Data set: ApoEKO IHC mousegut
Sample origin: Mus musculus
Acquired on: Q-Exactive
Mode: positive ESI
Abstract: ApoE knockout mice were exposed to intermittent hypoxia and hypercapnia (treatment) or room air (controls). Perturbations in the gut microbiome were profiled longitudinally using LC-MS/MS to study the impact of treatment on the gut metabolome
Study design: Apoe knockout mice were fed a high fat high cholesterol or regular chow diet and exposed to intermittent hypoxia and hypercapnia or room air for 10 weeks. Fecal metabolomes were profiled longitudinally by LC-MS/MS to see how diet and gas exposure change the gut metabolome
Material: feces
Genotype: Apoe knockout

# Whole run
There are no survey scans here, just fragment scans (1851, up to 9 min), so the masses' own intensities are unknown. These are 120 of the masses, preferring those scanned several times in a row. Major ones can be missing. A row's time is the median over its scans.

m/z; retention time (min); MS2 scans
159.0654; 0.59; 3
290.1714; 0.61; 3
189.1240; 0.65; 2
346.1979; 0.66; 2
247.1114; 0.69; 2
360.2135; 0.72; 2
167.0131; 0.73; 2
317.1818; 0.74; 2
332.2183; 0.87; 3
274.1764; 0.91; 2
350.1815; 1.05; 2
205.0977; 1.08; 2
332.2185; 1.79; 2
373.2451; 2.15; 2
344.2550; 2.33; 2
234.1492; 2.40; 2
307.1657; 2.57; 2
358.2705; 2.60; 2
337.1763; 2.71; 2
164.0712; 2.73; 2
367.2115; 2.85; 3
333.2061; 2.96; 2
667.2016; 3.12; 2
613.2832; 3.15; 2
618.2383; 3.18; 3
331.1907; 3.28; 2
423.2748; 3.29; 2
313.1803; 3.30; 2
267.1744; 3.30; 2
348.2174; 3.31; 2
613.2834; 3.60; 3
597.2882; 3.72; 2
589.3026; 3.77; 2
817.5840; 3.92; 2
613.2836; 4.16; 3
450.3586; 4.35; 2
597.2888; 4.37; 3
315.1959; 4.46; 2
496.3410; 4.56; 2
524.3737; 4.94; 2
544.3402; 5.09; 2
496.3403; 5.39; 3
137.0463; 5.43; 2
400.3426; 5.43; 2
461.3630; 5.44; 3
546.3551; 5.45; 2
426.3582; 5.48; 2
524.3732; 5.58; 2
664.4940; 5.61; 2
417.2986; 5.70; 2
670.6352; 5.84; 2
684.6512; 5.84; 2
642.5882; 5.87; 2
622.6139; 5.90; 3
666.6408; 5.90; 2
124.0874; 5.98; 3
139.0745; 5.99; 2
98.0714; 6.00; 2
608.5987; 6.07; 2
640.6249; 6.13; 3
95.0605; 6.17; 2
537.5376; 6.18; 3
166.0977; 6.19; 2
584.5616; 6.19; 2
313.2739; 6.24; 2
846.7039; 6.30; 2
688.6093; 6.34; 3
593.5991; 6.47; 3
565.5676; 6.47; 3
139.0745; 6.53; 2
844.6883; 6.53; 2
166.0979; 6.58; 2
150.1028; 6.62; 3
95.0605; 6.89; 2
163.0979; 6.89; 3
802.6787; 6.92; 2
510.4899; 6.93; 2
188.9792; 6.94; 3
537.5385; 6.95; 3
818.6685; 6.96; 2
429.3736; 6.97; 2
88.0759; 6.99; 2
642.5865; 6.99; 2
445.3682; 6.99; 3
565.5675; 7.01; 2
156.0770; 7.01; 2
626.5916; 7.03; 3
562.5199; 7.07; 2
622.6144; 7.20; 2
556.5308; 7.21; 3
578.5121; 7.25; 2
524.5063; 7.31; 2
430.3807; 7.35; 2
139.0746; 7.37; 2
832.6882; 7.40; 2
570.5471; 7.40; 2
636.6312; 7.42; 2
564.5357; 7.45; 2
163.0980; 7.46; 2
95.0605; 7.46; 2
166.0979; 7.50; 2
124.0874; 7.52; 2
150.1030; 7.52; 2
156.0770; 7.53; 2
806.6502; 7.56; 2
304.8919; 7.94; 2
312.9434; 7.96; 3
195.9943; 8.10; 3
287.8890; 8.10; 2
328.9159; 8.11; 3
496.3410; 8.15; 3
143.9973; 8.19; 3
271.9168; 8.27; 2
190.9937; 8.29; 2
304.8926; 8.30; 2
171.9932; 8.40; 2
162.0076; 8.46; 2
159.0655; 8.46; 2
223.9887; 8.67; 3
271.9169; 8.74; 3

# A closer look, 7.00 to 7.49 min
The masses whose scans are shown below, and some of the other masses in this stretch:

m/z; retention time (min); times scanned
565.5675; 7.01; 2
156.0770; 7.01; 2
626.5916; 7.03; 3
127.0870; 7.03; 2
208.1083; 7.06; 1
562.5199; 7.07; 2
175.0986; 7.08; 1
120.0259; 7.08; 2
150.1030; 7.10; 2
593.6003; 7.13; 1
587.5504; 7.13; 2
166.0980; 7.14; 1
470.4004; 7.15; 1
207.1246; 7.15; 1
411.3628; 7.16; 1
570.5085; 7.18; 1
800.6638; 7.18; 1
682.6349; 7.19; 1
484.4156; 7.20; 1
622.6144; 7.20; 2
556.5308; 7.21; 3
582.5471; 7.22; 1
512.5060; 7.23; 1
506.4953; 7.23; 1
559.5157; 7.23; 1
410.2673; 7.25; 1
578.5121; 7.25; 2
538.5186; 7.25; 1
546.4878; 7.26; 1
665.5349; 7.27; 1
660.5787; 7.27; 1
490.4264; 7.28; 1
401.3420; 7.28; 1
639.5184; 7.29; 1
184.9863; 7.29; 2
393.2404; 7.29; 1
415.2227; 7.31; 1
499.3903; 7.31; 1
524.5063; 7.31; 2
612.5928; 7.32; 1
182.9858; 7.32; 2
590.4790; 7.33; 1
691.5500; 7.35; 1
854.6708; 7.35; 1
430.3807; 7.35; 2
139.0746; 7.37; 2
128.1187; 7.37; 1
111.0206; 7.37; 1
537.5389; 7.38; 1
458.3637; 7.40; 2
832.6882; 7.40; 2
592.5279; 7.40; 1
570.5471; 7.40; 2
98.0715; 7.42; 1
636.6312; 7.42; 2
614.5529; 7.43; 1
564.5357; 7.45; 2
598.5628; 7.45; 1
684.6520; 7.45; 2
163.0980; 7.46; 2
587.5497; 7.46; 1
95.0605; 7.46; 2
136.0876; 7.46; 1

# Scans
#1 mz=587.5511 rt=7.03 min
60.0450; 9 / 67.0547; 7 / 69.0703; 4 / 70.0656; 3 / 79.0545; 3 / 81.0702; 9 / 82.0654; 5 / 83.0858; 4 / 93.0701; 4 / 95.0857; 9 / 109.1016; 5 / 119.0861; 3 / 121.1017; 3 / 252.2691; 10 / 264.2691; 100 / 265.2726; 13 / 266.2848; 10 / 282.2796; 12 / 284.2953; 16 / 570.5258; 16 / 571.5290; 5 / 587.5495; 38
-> Formula only (level 4): ion C38H71N2O2+; adduct uncertain.
Annotated peaks:
- 60.0450 = C2H6NO+
- 67.0547 = C5H7+
- 69.0703 = C5H9+
- 81.0702 = C6H9+
- 82.0654 = C5H8N+
- 93.0701 = C7H9+
- 95.0857 = C7H11+
- 109.1016 = C8H13+
- 252.2691 = C17H34N+
- 264.2691 = C18H34N+
- 266.2848 = C18H36N+
- 282.2796 = C18H36NO+
- 284.2953 = C18H38NO+
- 570.5258 = C38H68NO2+
- 587.5495 = C38H71N2O2+ precursor

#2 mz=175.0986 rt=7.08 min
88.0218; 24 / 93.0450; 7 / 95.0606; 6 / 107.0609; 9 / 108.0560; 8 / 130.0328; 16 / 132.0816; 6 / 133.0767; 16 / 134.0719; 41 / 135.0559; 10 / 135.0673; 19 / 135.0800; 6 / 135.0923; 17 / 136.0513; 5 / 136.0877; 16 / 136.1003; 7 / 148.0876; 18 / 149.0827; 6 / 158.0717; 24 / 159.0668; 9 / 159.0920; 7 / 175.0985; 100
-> Best ion formula, uncertain: C9H11N4+.
Annotated peaks:
- 93.0450 = C5H5N2+
- 95.0606 = C5H7N2+
- 107.0609 = C6H7N2+
- 108.0560 = C5H6N3+
- 133.0767 = C8H9N2+
- 134.0719 = C7H8N3+
- 135.0673 = C6H7N4+
- 135.0800 = C7H9N3+•
- 135.0923 = C8H11N2+
- 136.0877 = C7H10N3+
- 148.0876 = C8H10N3+
- 149.0827 = C7H9N4+
- 158.0717 = C9H8N3+
- 159.0668 = C8H7N4+
- 175.0985 = C9H11N4+ precursor

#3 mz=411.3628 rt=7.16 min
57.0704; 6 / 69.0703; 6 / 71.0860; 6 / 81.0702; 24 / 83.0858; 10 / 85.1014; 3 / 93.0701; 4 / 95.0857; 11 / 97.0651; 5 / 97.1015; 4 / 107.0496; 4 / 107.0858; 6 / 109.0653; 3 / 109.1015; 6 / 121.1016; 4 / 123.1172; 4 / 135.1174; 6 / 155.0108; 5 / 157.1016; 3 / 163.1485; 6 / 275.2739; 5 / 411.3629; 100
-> Likely formula C29H46O ([M+H]+, ion C29H47O+).
Annotated peaks:
- 57.0704 = C4H9+
- 69.0703 = C5H9+
- 71.0860 = C5H11+
- 81.0702 = C6H9+
- 83.0858 = C6H11+
- 85.1014 = C6H13+
- 93.0701 = C7H9+
- 95.0857 = C7H11+
- 97.0651 = C6H9O+
- 97.1015 = C7H13+
- 107.0496 = C7H7O+
- 107.0858 = C8H11+
- 109.0653 = C7H9O+
- 109.1015 = C8H13+
- 121.1016 = C9H13+
- 123.1172 = C9H15+
- 135.1174 = C10H15+
- 157.1016 = C12H13+
- 163.1485 = C12H19+
- 275.2739 = C20H35+
- 411.3629 = C29H47O+ precursor
Chance of each structure for C29H46O [M+H]+:
- Stigmasta-3,5-dien-7-one, CCC(CCC(C)C1CCC2C3C(=O)C=C4C=CCCC4(C)C3CCC12C)C(C)C: 25%
- CCC(CCC(C)C1CCC2C3CC=C4CC(=O)C=CC4(C)C3CCC12C)C(C)C: 20%
- 2,4-Methylene cholesterol, C=C1CC2(C)C(=CCC3C2CCC2(C)C(C(C)CCCC(C)C)CCC32)C(=C)C1O: 6%
- CCC(CCC(C)C1CCC2C3CC(=O)C4=CC=CCC4(C)C3CCC12C)C(C)C: 5%
- 5DFB5B8A-B23B-476A-A16D-E3081D5A7195, CCC(CCC(C)C1CCC2C3CCC4=CC=CC(=O)C4(C)C3CCC12C)C(C)C: 4%
- not listed: 40%

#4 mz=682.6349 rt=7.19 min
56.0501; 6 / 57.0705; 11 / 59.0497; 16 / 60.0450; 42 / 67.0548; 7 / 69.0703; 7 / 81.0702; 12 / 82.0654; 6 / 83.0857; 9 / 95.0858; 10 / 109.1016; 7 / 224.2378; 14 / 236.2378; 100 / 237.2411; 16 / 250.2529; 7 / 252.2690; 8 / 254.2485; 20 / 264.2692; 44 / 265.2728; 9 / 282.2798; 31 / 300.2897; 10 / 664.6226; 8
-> Tentatively the lipid Cer 42:1;O4 (C42H83NO5, [M+H]+).
Annotated peaks:
- 56.0501 = C3H6N+
- 57.0705 = C4H9+
- 59.0497 = C3H7O+
- 60.0450 = C2H6NO+
- 67.0548 = C5H7+
- 69.0703 = C5H9+
- 81.0702 = C6H9+
- 82.0654 = C5H8N+
- 83.0857 = C6H11+
- 95.0858 = C7H11+
- 109.1016 = C8H13+
- 224.2378 = C15H30N+
- 236.2378 = C16H30N+
- 250.2529 = C17H32N+
- 252.2690 = C17H34N+
- 254.2485 = C16H32NO+
- 264.2692 = C18H34N+
- 282.2798 = C18H36NO+
- 300.2897 = C18H38NO2+

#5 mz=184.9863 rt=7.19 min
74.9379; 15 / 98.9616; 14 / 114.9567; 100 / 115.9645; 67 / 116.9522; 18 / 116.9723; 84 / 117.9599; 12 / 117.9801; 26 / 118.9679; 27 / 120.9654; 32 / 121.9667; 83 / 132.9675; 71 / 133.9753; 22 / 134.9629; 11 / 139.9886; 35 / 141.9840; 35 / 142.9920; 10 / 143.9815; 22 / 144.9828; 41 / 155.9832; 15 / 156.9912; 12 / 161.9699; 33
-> Likely inorganic or metal-containing ion.

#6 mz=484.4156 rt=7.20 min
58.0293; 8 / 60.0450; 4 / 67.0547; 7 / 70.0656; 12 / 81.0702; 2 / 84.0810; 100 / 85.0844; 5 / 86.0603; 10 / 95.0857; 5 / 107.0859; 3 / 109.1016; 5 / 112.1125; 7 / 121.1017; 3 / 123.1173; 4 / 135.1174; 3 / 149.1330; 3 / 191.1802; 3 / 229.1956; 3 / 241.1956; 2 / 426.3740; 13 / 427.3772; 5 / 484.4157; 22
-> Best ion formula, uncertain: C32H54NO2+.
Annotated peaks:
- 58.0293 = C2H4NO+
- 67.0547 = C5H7+
- 70.0656 = C4H8N+
- 84.0810 = C5H10N+
- 86.0603 = C4H8NO+
- 95.0857 = C7H11+
- 109.1016 = C8H13+
- 112.1125 = C7H14N+
- 426.3740 = C29H48NO+
- 484.4157 = C32H54NO2+ precursor

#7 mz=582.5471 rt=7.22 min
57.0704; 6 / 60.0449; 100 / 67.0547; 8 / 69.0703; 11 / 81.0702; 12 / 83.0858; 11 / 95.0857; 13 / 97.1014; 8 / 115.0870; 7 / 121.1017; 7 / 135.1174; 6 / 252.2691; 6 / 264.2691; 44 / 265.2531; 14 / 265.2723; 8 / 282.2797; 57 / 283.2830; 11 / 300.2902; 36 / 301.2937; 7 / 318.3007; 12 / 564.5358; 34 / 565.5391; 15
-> Tentatively the lipid Cer 36:1;O3 (C36H71NO4, [M+H]+).
Annotated peaks:
- 57.0704 = C4H9+
- 60.0449 = C2H6NO+
- 67.0547 = C5H7+
- 69.0703 = C5H9+
- 81.0702 = C6H9+
- 83.0858 = C6H11+
- 95.0857 = C7H11+
- 97.1014 = C7H13+
- 121.1017 = C9H13+
- 135.1174 = C10H15+
- 252.2691 = C17H34N+
- 264.2691 = C18H34N+
- 265.2531 = C18H33O+
- 282.2797 = C18H36NO+
- 300.2902 = C18H38NO2+
- 318.3007 = C18H40NO3+
- 564.5358 = C36H70NO3+

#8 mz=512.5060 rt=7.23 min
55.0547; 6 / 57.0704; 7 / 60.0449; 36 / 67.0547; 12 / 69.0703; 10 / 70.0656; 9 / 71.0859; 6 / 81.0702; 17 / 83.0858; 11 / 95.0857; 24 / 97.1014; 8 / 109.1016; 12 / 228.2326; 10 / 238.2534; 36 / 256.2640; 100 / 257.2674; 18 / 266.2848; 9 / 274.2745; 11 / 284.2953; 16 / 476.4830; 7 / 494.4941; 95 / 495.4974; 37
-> Tentatively the lipid Cer 32:0;O2 (C32H65NO3, [M+H]+).
Annotated peaks:
- 55.0547 = C4H7+
- 57.0704 = C4H9+
- 60.0449 = C2H6NO+
- 67.0547 = C5H7+
- 69.0703 = C5H9+
- 70.0656 = C4H8N+
- 71.0859 = C5H11+
- 81.0702 = C6H9+
- 83.0858 = C6H11+
- 95.0857 = C7H11+
- 97.1014 = C7H13+
- 109.1016 = C8H13+
- 228.2326 = C14H30NO+
- 238.2534 = C16H32N+
- 256.2640 = C16H34NO+
- 266.2848 = C18H36N+
- 274.2745 = C16H36NO2+
- 284.2953 = C18H38NO+
- 476.4830 = C32H62NO+
- 494.4941 = C32H64NO2+

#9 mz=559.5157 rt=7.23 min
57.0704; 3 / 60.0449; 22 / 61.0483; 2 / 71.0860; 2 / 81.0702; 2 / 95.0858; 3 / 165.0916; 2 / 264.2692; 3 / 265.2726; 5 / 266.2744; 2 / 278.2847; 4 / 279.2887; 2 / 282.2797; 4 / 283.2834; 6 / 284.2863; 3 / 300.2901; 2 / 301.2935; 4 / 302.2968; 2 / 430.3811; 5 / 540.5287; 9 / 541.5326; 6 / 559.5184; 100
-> Likely formula C34H68N2O2 ([M+Na]+, ion C34H68N2NaO2+). Another ion of the same compound would help confirm this.
Annotated peaks:
- 57.0704 = C4H9+
- 60.0449 = C2H6NO+
- 71.0860 = C5H11+
- 81.0702 = C6H9+
- 95.0858 = C7H11+
- 165.0916 = C10H13O2+
- 264.2692 = C18H34N+
- 278.2847 = C19H36N+
- 282.2797 = C18H36NO+
- 300.2901 = C18H38NO2+
- 302.2968 = C22H38+•
- 559.5184 = C34H68N2NaO2+ precursor

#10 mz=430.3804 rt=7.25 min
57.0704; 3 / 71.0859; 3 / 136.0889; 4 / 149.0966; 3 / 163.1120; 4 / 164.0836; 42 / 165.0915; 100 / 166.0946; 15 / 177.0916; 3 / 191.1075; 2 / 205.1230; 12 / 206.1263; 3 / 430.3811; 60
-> No confident formula. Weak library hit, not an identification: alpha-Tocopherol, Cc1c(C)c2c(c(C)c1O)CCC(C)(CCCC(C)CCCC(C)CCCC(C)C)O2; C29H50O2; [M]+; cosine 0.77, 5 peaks.

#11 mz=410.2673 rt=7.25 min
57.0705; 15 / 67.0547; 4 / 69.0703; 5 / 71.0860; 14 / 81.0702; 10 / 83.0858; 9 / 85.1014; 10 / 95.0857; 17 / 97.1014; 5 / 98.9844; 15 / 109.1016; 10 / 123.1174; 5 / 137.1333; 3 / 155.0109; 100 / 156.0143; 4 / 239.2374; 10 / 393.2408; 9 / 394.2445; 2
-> [M+NH4]+ of C19H37O6P; a weak lead is CPA(16:0/0:0), CCCCCCCCCCCCCCCC(=O)OCC1COP(=O)(O)O1 or something close to it. Class: Glycerophospholipids.
Annotated peaks:
- 57.0705 = C4H9+
- 67.0547 = C5H7+
- 69.0703 = C5H9+
- 71.0860 = C5H11+
- 81.0702 = C6H9+
- 83.0858 = C6H11+
- 85.1014 = C6H13+
- 95.0857 = C7H11+
- 97.1014 = C7H13+
- 98.9844 = H4O4P+
- 109.1016 = C8H13+
- 123.1174 = C9H15+
- 155.0109 = C3H8O5P+
- 239.2374 = C16H31O+
- 393.2408 = C19H38O6P+
Chance of each structure for C19H37O6P [M+NH4]+:
- CPA(16:0/0:0), CCCCCCCCCCCCCCCC(=O)OCC1COP(=O)(O)O1: 41%
- not listed: 59%

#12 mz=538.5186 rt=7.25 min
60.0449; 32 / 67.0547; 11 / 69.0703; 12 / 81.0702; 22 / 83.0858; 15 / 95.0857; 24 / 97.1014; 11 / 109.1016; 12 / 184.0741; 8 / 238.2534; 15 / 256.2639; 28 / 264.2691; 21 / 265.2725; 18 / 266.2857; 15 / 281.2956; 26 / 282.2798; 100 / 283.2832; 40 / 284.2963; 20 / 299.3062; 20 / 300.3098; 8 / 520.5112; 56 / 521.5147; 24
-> Best ion formula, uncertain: C34H68NO3+. A better scan would help confirm this.
Annotated peaks:
- 60.0449 = C2H6NO+
- 67.0547 = C5H7+
- 69.0703 = C5H9+
- 81.0702 = C6H9+
- 83.0858 = C6H11+
- 95.0857 = C7H11+
- 97.1014 = C7H13+
- 109.1016 = C8H13+
- 238.2534 = C16H32N+
- 256.2639 = C16H34NO+
- 264.2691 = C18H34N+
- 266.2857 = C18H36N+
- 282.2798 = C18H36NO+
- 284.2963 = C18H38NO+
- 520.5112 = C34H66NO2+

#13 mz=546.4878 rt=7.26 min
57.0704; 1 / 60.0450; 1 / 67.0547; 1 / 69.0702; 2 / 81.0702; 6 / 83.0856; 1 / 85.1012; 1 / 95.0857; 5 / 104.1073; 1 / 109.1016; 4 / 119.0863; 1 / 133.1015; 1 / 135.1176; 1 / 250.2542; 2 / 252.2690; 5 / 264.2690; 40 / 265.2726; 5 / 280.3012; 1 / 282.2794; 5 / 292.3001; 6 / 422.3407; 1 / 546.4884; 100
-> Tentatively the lipid Cer 33:1;O2 (C33H65NO3, [M+Na]+). Another ion of the same compound would help confirm this.
Annotated peaks:
- 69.0702 = C5H9+
- 81.0702 = C6H9+
- 95.0857 = C7H11+
- 109.1016 = C8H13+
- 250.2542 = C17H32N+
- 252.2690 = C17H34N+
- 264.2690 = C18H34N+
- 282.2794 = C18H36NO+
- 292.3001 = C20H38N+
- 546.4884 = C33H65NNaO3+ precursor

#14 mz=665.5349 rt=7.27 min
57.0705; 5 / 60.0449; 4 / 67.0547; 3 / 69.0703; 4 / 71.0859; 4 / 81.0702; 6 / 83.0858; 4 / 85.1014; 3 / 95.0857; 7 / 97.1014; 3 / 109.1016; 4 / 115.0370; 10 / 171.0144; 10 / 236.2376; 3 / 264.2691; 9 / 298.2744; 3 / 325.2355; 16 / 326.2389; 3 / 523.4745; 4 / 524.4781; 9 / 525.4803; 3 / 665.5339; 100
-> Best ion formula, uncertain: C38H74NaO7+. A better scan would help confirm this.
Annotated peaks:
- 57.0705 = C4H9+
- 67.0547 = C5H7+
- 69.0703 = C5H9+
- 71.0859 = C5H11+
- 81.0702 = C6H9+
- 83.0858 = C6H11+
- 85.1014 = C6H13+
- 95.0857 = C7H11+
- 97.1014 = C7H13+
- 109.1016 = C8H13+
- 115.0370 = C3H8NaO3+
- 325.2355 = C17H34NaO4+
- 523.4745 = C33H63O4+
- 665.5339 = C38H74NaO7+ precursor

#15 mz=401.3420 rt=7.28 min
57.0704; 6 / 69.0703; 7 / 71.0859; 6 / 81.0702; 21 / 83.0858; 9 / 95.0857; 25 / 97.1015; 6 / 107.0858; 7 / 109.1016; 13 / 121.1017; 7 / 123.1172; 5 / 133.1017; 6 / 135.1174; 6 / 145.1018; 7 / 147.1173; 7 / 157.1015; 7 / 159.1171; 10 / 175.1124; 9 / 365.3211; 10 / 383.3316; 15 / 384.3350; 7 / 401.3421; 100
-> [M+H]+ of C27H44O2; probably 7-Oxocholesterol, CC(C)CCCC(C)C1CCC2C3C(=O)C=C4CC(O)CCC4(C)C3CCC12C or a near isomer. Class: Steroids and steroid derivatives.
Annotated peaks:
- 57.0704 = C4H9+
- 69.0703 = C5H9+
- 71.0859 = C5H11+
- 81.0702 = C6H9+
- 83.0858 = C6H11+
- 95.0857 = C7H11+
- 97.1015 = C7H13+
- 107.0858 = C8H11+
- 109.1016 = C8H13+
- 121.1017 = C9H13+
- 123.1172 = C9H15+
- 133.1017 = C10H13+
- 135.1174 = C10H15+
- 145.1018 = C11H13+
- 147.1173 = C11H15+
- 157.1015 = C12H13+
- 159.1171 = C12H15+
- 175.1124 = C12H15O+
- 365.3211 = C27H41+
- 383.3316 = C27H43O+
- 401.3421 = C27H45O2+ precursor
Chance of each structure for C27H44O2 [M+H]+:
- 7-Oxocholesterol, CC(C)CCCC(C)C1CCC2C3C(=O)C=C4CC(O)CCC4(C)C3CCC12C: 45%
- CC(C)CCCC(C)C1CCC2C3C(=O)C4OC45CCCCC5(C)C3CCC12C: 6%
- 7-Dehydrocholesterol 5,6-oxide, CC(C)CCCC(C)C1CCC2C3=CC4OC45CC(O)CCC5(C)C3CCC21C: 4%
- not listed: 45%

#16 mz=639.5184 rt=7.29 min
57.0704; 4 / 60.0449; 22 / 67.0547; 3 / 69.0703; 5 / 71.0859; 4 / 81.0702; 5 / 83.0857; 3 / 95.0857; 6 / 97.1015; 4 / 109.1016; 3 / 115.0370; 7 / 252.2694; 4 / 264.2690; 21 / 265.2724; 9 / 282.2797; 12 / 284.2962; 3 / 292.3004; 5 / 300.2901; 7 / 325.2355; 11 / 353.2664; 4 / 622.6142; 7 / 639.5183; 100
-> Low-mass fragments fit 109.1016 C8H13+, 97.1015 C7H13+, 95.0857 C7H11+, 83.0857 C6H11+, 81.0702 C6H9+, 71.0859 C5H11+, 69.0703 C5H9+, 67.0547 C5H7+, 60.0449 C2H6NO+, 57.0704 C4H9+. No confident formula. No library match.

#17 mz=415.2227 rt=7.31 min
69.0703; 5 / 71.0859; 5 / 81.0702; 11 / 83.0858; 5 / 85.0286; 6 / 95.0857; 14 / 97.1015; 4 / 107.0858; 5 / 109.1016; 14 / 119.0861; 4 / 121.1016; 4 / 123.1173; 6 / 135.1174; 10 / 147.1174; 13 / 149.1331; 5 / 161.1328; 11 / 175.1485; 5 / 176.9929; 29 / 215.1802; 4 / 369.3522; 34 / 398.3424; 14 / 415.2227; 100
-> Elutes with scan 11, and the two masses fit one molecule, C19H37O6P, as [M+NH4]+ there and [M+Na]+ here. So this ion is probably C19H37NaO6P+.
Annotated peaks:
- 69.0703 = C5H9+
- 71.0859 = C5H11+
- 81.0702 = C6H9+
- 83.0858 = C6H11+
- 85.0286 = C4H5O2+
- 95.0857 = C7H11+
- 97.1015 = C7H13+
- 107.0858 = C8H11+
- 109.1016 = C8H13+
- 119.0861 = C9H11+
- 121.1016 = C9H13+
- 123.1173 = C9H15+
- 135.1174 = C10H15+
- 147.1174 = C11H15+
- 149.1331 = C11H17+
- 161.1328 = C12H17+
- 175.1485 = C13H19+
- 176.9929 = C3H7NaO5P+
- 215.1802 = C16H23+
- 415.2227 = C19H37NaO6P+ precursor

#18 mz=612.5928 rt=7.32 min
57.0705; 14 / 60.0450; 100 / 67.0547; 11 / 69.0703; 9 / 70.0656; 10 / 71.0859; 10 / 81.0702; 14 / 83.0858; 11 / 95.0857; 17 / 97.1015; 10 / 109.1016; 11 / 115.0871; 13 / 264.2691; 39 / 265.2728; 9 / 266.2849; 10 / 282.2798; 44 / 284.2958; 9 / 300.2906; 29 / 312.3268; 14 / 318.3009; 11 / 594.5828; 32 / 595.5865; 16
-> Tentatively the lipid Cer 38:0;O3 (C38H77NO4, [M+H]+).
Annotated peaks:
- 57.0705 = C4H9+
- 60.0450 = C2H6NO+
- 67.0547 = C5H7+
- 69.0703 = C5H9+
- 70.0656 = C4H8N+
- 71.0859 = C5H11+
- 81.0702 = C6H9+
- 83.0858 = C6H11+
- 95.0857 = C7H11+
- 97.1015 = C7H13+
- 109.1016 = C8H13+
- 264.2691 = C18H34N+
- 266.2849 = C18H36N+
- 282.2798 = C18H36NO+
- 284.2958 = C18H38NO+
- 300.2906 = C18H38NO2+
- 312.3268 = C20H42NO+
- 318.3009 = C18H40NO3+
- 594.5828 = C38H76NO3+

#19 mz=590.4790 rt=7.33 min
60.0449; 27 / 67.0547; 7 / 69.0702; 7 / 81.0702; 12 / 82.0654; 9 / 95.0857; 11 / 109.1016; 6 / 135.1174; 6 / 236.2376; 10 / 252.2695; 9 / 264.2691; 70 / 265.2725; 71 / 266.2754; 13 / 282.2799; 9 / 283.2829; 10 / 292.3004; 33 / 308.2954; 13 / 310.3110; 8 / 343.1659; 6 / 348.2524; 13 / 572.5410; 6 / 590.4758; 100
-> Low-mass fragments fit 135.1174 C10H15+, 109.1016 C8H13+, 95.0857 C7H11+, 82.0654 C5H8N+, 81.0702 C6H9+, 69.0702 C5H9+, 67.0547 C5H7+, 60.0449 C2H6NO+. No confident formula. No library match.

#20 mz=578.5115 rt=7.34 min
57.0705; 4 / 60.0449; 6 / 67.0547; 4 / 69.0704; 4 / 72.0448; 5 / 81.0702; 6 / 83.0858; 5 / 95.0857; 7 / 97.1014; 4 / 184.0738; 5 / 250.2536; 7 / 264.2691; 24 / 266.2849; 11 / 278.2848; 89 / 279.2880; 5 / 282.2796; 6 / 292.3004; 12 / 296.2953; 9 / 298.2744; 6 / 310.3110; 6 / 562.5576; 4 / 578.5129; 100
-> Tentatively the lipid Cer 34:0;O3 (C34H69NO4, [M+Na]+). Another ion of the same compound would help confirm this.
Annotated peaks:
- 57.0705 = C4H9+
- 60.0449 = C2H6NO+
- 67.0547 = C5H7+
- 69.0704 = C5H9+
- 72.0448 = C3H6NO+
- 81.0702 = C6H9+
- 83.0858 = C6H11+
- 95.0857 = C7H11+
- 97.1014 = C7H13+
- 250.2536 = C17H32N+
- 264.2691 = C18H34N+
- 266.2849 = C18H36N+
- 278.2848 = C19H36N+
- 282.2796 = C18H36NO+
- 292.3004 = C20H38N+
- 296.2953 = C19H38NO+
- 298.2744 = C18H36NO2+
- 310.3110 = C20H40NO+
- 578.5129 = C34H69NNaO4+ precursor

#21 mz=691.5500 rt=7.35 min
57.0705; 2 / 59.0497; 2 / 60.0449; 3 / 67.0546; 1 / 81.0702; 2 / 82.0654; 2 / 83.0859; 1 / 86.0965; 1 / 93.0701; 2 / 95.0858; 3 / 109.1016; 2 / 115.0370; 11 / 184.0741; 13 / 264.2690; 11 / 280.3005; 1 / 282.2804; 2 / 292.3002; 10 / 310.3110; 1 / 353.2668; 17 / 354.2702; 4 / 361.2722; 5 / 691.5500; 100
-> Low-mass fragments fit 109.1016 C8H13+, 95.0858 C7H11+, 93.0701 C7H9+, 86.0965 C5H12N+, 83.0859 C6H11+, 82.0654 C5H8N+, 81.0702 C6H9+, 67.0546 C5H7+, 60.0449 C2H6NO+, 59.0497 C3H7O+, 57.0705 C4H9+. No confident formula. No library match.

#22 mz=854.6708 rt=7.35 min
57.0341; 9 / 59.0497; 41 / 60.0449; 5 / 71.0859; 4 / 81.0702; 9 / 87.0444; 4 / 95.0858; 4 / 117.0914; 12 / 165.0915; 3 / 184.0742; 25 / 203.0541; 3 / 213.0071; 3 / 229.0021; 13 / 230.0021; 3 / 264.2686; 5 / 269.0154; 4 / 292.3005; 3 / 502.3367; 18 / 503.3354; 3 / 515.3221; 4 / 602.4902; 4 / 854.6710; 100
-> Low-mass fragments fit 117.0914 C6H13O2+, 95.0858 C7H11+, 87.0444 C4H7O2+, 81.0702 C6H9+, 71.0859 C5H11+, 60.0449 C2H6NO+, 59.0497 C3H7O+, 57.0341 C3H5O+. No confident formula. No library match.

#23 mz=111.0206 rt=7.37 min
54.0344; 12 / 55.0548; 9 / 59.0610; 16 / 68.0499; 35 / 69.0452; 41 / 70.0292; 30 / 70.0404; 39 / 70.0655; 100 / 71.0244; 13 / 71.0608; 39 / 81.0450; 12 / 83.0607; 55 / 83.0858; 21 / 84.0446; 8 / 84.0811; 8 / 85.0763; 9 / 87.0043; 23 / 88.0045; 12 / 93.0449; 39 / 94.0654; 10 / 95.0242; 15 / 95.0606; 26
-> Low-mass fragments fit 95.0242 C4H3N2O+, 71.0244 C2H3N2O+. No confident formula. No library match.

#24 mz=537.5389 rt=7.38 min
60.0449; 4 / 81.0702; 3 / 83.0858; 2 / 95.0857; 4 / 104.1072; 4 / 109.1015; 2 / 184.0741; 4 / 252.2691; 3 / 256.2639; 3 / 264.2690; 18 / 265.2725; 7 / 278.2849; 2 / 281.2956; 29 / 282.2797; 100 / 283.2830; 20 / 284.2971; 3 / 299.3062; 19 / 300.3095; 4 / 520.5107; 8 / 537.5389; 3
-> [M+H]+ of C34H68N2O2; a weak lead is N-[2-(hexadecanoylamino)ethyl]hexadecanamide, CCCCCCCCCCCCCCCC(=O)NCCNC(=O)CCCCCCCCCCCCCCC or something close to it. Class: Fatty Acyls.
Annotated peaks:
- 95.0857 = C7H11+
- 264.2690 = C18H34N+
- 281.2956 = C18H37N2+
- 282.2797 = C18H36NO+
- 299.3062 = C18H39N2O+
- 520.5107 = C34H66NO2+
- 537.5389 = C34H69N2O2+ precursor

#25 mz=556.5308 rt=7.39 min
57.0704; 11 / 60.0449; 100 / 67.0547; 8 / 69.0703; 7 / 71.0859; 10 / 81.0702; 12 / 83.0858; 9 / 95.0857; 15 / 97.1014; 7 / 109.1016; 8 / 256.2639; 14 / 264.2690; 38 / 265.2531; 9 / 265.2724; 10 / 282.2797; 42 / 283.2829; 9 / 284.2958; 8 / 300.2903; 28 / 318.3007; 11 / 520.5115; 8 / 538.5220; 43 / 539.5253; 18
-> Elutes with scan 20, and the two masses fit one molecule, C34H69NO4, as [M+Na]+ there and [M+H]+ here. Likely the lipid Cer 34:0;O3 (C34H69NO4, [M+H]+).
Annotated peaks:
- 57.0704 = C4H9+
- 60.0449 = C2H6NO+
- 67.0547 = C5H7+
- 69.0703 = C5H9+
- 71.0859 = C5H11+
- 81.0702 = C6H9+
- 83.0858 = C6H11+
- 95.0857 = C7H11+
- 97.1014 = C7H13+
- 109.1016 = C8H13+
- 256.2639 = C16H34NO+
- 264.2690 = C18H34N+
- 265.2531 = C18H33O+
- 282.2797 = C18H36NO+
- 284.2958 = C18H38NO+
- 300.2903 = C18H38NO2+
- 318.3007 = C18H40NO3+
- 520.5115 = C34H66NO2+
- 538.5220 = C34H68NO3+

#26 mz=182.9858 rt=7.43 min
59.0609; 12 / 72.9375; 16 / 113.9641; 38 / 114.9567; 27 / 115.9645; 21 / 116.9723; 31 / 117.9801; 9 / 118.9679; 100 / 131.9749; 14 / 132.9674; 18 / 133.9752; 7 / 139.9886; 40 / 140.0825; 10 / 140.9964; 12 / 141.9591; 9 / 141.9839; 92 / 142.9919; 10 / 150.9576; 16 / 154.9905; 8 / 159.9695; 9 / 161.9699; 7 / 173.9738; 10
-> Likely inorganic or metal-containing ion.

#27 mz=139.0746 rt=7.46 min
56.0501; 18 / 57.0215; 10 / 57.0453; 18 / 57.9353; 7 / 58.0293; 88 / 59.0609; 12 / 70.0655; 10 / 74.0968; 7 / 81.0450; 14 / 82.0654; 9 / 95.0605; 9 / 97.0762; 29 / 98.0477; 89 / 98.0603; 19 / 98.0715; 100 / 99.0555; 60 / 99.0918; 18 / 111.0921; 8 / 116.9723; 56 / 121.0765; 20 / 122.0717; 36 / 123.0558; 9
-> Low-mass fragments fit 123.0558 C6H7N2O+, 122.0717 C6H8N3+, 99.0555 C4H7N2O+, 98.0715 C4H8N3+, 98.0603 C5H8NO+, 97.0762 C5H9N2+, 95.0605 C5H7N2+, 82.0654 C5H8N+, 81.0450 C4H5N2+, 74.0968 C4H12N+, 70.0655 C4H8N+, 59.0609 C2H7N2+. No confident formula. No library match.

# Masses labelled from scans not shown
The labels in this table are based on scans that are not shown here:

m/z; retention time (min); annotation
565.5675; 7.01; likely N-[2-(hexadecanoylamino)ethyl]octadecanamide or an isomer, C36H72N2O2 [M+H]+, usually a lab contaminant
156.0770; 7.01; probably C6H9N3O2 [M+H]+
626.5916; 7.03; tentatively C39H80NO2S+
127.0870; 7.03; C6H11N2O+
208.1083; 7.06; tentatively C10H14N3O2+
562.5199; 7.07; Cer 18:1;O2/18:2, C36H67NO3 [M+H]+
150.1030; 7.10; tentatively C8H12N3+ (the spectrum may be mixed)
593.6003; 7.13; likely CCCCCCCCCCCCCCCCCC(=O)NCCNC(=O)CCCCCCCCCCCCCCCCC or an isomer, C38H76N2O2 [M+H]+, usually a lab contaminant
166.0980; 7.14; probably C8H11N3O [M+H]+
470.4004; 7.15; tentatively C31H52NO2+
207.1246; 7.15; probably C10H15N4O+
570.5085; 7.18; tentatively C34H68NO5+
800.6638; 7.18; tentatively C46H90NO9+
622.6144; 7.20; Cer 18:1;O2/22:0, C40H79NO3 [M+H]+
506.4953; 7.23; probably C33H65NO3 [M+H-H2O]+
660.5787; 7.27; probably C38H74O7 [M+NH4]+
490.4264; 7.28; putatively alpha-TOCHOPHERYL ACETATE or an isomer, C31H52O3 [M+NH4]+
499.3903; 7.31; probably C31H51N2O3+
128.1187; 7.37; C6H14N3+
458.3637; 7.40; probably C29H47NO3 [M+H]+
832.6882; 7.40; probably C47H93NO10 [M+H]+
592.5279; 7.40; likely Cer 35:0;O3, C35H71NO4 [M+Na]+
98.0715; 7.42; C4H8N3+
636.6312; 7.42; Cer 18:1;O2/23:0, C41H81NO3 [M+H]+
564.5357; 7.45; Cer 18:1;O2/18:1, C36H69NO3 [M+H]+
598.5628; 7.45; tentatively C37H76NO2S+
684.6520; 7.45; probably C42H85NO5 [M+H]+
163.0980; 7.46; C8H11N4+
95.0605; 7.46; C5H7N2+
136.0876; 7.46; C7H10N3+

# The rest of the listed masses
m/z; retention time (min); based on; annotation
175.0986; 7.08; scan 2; tentatively C9H11N4+
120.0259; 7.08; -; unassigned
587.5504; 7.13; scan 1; C38H71N2O2+
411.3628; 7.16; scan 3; probably C29H46O [M+H]+
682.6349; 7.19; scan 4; tentatively Cer 42:1;O4, C42H83NO5 [M+H]+
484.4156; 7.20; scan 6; tentatively C32H54NO2+
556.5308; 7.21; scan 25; likely Cer 34:0;O3, C34H69NO4 [M+H]+
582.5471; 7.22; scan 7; tentatively Cer 36:1;O3, C36H71NO4 [M+H]+
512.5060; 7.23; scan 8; tentatively Cer 32:0;O2, C32H65NO3 [M+H]+
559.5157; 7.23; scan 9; probably C34H68N2O2 [M+Na]+
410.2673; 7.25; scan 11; tentatively CPA(16:0/0:0) or an isomer, C19H37O6P [M+NH4]+
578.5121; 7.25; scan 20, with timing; probably [M+Na]+ of the molecule that gives 556.5308 (likely Cer 34:0;O3)
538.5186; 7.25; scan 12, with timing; probably [M+H-H2O]+ of the molecule that gives 556.5308 (likely Cer 34:0;O3)
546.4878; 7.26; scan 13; tentatively Cer 33:1;O2, C33H65NO3 [M+Na]+
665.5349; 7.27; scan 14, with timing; probably [M+Na]+ of the molecule that gives 660.5787 (C38H74O7)
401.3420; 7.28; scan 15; likely 7-Oxocholesterol or an isomer, C27H44O2 [M+H]+
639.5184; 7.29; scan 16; unassigned
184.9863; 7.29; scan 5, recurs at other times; probably an inorganic or metal-containing ion (perhaps background, or a peak's tail)
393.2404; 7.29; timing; probably [M+H]+ of the molecule that gives 410.2673 (tentatively CPA(16:0/0:0) or an isomer)
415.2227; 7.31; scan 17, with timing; probably [M+Na]+ of the molecule that gives 410.2673 (tentatively CPA(16:0/0:0) or an isomer)
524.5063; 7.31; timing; probably [M+H]+ of the molecule that gives 546.4878 (tentatively Cer 33:1;O2)
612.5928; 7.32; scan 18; tentatively Cer 38:0;O3, C38H77NO4 [M+H]+
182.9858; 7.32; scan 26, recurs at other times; probably an inorganic or metal-containing ion (perhaps background, or a peak's tail)
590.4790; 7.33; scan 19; unassigned
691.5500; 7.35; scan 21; unassigned
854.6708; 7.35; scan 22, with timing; probably [M+Na]+ of the molecule that gives 832.6882 (C47H93NO10)
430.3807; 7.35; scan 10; unassigned
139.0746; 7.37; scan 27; unassigned
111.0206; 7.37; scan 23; unassigned
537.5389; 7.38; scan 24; tentatively N-[2-(hexadecanoylamino)ethyl]hexadecanamide or an isomer, C34H68N2O2 [M+H]+, usually a lab contaminant
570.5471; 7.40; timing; probably [M+H]+ of the molecule that gives 592.5279 (likely Cer 35:0;O3)
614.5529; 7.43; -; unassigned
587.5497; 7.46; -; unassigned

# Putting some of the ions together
- At 7.21 min, 3 masses probably come from one molecule, likely Cer 34:0;O3 (C34H69NO4): 556.5308 [M+H]+, 578.5121 [M+Na]+ and 538.5186 [M+H-H2O]+.
- At 7.25 min, 3 masses probably come from one molecule, tentatively CPA(16:0/0:0) or an isomer (C19H37O6P): 410.2673 [M+NH4]+, 393.2404 [M+H]+ and 415.2227 [M+Na]+.
- At 7.26 min, 2 masses probably come from one molecule, tentatively Cer 33:1;O2 (C33H65NO3): 546.4878 [M+Na]+ and 524.5063 [M+H]+.
- At 7.27 min, 2 masses probably come from one molecule, C38H74O7: 660.5787 [M+NH4]+ and 665.5349 [M+Na]+.
- At 7.40 min, 2 masses probably come from one molecule, C47H93NO10: 832.6882 [M+H]+ and 854.6708 [M+Na]+.
- At 7.40 min, 2 masses probably come from one molecule, likely Cer 35:0;O3 (C35H71NO4): 592.5279 [M+Na]+ and 570.5471 [M+H]+.